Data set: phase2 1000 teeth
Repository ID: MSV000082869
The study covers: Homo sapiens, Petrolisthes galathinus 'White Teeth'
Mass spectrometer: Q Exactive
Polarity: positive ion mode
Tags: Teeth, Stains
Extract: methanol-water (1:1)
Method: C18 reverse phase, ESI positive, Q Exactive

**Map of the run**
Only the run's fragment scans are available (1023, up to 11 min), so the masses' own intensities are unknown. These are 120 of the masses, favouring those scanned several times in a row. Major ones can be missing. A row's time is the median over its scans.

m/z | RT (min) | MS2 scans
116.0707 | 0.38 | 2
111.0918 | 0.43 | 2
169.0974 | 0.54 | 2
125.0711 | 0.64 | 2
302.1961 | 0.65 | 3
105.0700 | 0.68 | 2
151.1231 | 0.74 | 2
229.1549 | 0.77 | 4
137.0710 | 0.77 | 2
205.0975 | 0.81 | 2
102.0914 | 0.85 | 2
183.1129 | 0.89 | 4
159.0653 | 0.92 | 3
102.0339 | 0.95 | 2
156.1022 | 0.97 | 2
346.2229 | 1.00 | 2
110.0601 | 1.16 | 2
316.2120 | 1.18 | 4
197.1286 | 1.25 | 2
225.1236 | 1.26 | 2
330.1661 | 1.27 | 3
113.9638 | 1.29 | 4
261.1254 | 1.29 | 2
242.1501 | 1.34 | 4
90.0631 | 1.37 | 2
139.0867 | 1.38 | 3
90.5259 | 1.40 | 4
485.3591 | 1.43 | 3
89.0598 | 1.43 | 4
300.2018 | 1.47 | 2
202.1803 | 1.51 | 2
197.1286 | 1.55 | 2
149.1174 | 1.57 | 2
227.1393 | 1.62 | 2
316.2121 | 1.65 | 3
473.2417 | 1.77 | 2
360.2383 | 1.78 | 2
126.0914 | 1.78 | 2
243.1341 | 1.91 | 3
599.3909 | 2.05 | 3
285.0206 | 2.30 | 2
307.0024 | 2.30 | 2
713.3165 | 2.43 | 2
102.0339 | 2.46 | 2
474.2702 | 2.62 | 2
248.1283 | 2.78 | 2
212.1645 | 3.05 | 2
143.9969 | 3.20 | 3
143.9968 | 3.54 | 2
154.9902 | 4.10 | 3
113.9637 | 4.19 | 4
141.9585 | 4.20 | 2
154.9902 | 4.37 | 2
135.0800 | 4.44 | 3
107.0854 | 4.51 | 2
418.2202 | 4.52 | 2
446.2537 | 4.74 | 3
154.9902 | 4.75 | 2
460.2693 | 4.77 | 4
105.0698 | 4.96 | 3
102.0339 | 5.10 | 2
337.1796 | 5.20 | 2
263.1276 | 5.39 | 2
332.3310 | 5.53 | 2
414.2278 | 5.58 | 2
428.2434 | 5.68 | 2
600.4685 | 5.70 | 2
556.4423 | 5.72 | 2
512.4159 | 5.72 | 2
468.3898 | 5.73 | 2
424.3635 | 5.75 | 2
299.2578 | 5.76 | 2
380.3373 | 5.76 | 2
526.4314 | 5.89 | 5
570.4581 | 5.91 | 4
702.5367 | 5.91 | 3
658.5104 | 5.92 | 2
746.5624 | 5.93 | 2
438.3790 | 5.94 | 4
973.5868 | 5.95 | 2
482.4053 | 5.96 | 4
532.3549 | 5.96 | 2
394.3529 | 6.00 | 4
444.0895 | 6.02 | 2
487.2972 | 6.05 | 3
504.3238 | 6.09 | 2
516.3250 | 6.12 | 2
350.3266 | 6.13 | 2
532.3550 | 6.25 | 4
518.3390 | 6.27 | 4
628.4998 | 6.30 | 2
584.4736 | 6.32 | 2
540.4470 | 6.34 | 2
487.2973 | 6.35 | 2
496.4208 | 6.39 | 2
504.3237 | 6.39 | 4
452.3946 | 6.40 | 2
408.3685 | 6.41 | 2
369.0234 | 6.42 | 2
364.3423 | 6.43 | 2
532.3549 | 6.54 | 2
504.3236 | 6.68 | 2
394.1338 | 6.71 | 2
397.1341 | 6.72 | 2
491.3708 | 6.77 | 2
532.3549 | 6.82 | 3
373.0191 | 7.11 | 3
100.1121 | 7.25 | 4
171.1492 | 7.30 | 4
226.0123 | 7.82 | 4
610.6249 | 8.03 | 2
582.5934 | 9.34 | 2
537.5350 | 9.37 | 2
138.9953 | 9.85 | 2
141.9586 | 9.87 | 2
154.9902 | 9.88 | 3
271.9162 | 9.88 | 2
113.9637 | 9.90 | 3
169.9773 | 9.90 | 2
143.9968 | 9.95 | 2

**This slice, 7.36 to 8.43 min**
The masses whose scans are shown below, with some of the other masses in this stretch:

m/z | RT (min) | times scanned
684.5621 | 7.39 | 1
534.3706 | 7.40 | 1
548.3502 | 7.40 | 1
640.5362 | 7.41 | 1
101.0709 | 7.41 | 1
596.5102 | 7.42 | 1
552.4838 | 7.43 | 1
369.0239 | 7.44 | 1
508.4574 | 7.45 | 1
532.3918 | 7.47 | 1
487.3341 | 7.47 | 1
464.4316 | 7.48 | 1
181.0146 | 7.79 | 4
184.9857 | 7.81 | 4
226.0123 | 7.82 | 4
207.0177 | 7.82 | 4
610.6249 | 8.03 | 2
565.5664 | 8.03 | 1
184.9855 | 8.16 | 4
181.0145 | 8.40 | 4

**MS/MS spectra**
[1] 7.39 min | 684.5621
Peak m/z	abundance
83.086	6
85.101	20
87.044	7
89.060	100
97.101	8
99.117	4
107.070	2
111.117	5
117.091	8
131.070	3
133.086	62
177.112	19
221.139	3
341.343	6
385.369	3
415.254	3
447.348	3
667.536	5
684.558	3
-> Tentatively CCCCCCCCCCCCCCCCCCOCCOCCOCCOCCOCCOCCOCCOCCOCCO or a related isomer (C36H74O10, [M+NH4]+). Likely class: Organooxygen compounds.
Fragment ions:
  684.558 precursor
  667.536 C36H75O10+ loss of NH3
  341.343 C22H45O2+
  117.091 C6H13O2+
  111.117 C8H15+
  97.101 C7H13+
  87.044 C4H7O2+
  85.101 C6H13+
  83.086 C6H11+

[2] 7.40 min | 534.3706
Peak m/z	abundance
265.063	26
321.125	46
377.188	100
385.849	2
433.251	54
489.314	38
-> Ranked ion formulas (unconfirmed): C31H53NO4P+ 0.29. Precursor loses C2H7N to 489.314.

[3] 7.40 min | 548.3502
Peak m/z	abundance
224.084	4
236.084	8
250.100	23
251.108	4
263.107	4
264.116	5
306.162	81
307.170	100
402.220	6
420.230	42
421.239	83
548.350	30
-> Ranked ion formulas (unconfirmed): C31H51NO5P+ 0.23.

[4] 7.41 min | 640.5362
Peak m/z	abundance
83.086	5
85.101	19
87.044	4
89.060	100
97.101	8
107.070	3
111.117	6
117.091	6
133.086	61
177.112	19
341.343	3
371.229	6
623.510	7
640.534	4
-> Tentatively CCCCCCCCCCCCCCCCCCOCCOCCOCCOCCOCCOCCOCCOCCO or a related isomer (C34H70O9, [M+NH4]+). Likely class: Organooxygen compounds.
Fragment ions:
  640.534 precursor
  623.510 C34H71O9+ loss of NH3
  371.229 C16H35O9+
  117.091 C6H13O2+
  111.117 C8H15+
  97.101 C7H13+
  85.101 C6H13+
  83.086 C6H11+

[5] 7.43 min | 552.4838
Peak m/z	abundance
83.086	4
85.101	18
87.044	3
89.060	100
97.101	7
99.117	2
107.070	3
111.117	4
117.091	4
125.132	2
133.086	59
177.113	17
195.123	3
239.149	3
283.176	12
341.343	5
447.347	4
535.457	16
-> Tentatively CCCCCCCCCCCCCCCCCCOCCOCCOCCOCCOCCOCCO or a related isomer (C30H62O7, [M+NH4]+). Likely class: Organooxygen compounds.
Fragment ions:
  535.457 C30H63O7+ loss of NH3
  283.176 C12H27O7+
  97.101 C7H13+
  85.101 C6H13+
  83.086 C6H11+

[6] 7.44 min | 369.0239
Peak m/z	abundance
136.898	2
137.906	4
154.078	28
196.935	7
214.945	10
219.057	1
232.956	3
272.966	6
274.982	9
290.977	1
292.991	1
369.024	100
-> Reads as inorganic or metal-containing ion.

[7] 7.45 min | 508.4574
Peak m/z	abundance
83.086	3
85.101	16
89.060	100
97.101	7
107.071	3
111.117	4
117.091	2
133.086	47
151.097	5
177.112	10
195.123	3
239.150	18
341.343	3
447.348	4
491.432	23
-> Tentatively 2-[2-[2-[2-(2-octadecoxyethoxy)ethoxy]ethoxy]ethoxy]ethanol, CCCCCCCCCCCCCCCCCCOCCOCCOCCOCCOCCO or a related isomer (C28H58O6, [M+NH4]+). Likely class: Organooxygen compounds.
Fragment ions:
  491.432 C28H59O6+ loss of NH3
  239.150 C10H23O6+
  151.097 C6H15O4+
  111.117 C8H15+
  97.101 C7H13+
  85.101 C6H13+

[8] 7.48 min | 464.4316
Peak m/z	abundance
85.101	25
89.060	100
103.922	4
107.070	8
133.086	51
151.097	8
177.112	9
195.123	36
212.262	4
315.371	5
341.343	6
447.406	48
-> Tentatively 2-[2-[2-(2-octadecoxyethoxy)ethoxy]ethoxy]ethanol, CCCCCCCCCCCCCCCCCCOCCOCCOCCOCCO or a related isomer (C26H54O5, [M+NH4]+). Likely class: Organooxygen compounds.
Fragment ions:
  447.406 C26H55O5+ loss of NH3
  195.123 C8H19O5+
  151.097 C6H15O4+
  107.070 C4H11O3+
  85.101 C6H13+

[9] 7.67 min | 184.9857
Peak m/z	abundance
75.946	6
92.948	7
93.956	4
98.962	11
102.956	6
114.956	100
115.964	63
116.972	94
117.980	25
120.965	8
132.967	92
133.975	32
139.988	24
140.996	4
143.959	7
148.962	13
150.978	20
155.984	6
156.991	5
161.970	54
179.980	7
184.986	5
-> Reads as inorganic or metal-containing ion.

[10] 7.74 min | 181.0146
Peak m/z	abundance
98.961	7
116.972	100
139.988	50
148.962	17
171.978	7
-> Reads as inorganic or metal-containing ion.

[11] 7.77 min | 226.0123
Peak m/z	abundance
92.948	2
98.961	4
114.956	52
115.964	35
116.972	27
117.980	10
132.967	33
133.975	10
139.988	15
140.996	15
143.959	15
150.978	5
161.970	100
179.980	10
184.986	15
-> Reads as inorganic or metal-containing ion.

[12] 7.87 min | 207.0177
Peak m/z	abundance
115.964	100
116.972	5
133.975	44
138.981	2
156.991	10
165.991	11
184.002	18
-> Reads as inorganic or metal-containing ion. This scan alone may not settle the call.

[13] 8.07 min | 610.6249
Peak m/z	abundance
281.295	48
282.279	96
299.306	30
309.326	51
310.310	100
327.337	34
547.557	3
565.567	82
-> Ranked ion formulas (unconfirmed): C38H80N3O2+ 0.82. If right, neutral C38H79N3O2, [M+H]+. If C38H80N3O2+: fragments: 565.567 C36H73N2O2+, 327.337 C20H43N2O+, 310.310 C20H40NO+, 309.326 C20H41N2+, 299.306 C18H39N2O+, 282.279 C18H36NO+, 281.295 C18H37N2+. Precursor loses C2H7N to 565.567.

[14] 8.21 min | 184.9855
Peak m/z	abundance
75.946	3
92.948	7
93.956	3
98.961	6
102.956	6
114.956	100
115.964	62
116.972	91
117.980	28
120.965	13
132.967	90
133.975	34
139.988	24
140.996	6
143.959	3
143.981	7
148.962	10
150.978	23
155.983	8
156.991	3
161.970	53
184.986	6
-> Reads as inorganic or metal-containing ion.

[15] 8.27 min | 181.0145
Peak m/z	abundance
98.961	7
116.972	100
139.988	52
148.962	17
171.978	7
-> Reads as inorganic or metal-containing ion.

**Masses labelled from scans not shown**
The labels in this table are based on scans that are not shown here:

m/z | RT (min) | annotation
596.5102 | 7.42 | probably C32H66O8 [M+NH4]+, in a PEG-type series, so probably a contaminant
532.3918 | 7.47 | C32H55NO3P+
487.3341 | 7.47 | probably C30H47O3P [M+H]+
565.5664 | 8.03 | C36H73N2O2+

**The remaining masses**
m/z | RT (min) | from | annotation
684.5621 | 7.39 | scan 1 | tentatively CCCCCCCCCCCCCCCCCCOCCOCCOCCOCCOCCOCCOCCOCCOCCO or an isomer, C36H74O10 [M+NH4]+, usually a lab contaminant
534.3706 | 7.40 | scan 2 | not assigned
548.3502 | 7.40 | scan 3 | not assigned
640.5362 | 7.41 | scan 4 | tentatively CCCCCCCCCCCCCCCCCCOCCOCCOCCOCCOCCOCCOCCOCCO or an isomer, C34H70O9 [M+NH4]+, usually a lab contaminant
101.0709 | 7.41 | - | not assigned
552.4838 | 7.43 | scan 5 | tentatively CCCCCCCCCCCCCCCCCCOCCOCCOCCOCCOCCOCCO or an isomer, C30H62O7 [M+NH4]+, usually a lab contaminant
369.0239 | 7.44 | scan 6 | probably an inorganic or metal-containing ion
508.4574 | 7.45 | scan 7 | tentatively 2-[2-[2-[2-(2-octadecoxyethoxy)ethoxy]ethoxy]ethoxy]ethanol or an isomer, C28H58O6 [M+NH4]+, usually a lab contaminant
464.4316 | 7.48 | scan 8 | tentatively 2-[2-[2-(2-octadecoxyethoxy)ethoxy]ethoxy]ethanol or an isomer, C26H54O5 [M+NH4]+, usually a lab contaminant
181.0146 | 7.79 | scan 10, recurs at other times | probably an inorganic or metal-containing ion (perhaps background, or a peak's tail)
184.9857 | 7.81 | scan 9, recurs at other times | probably an inorganic or metal-containing ion (perhaps background, or a peak's tail)
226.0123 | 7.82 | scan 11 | probably an inorganic or metal-containing ion
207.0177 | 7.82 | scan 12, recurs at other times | probably an inorganic or metal-containing ion (perhaps background, or a peak's tail)
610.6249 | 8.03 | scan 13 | not assigned
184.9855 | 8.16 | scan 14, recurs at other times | probably an inorganic or metal-containing ion (perhaps background, or a peak's tail)
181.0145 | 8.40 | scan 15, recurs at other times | probably an inorganic or metal-containing ion (perhaps background, or a peak's tail)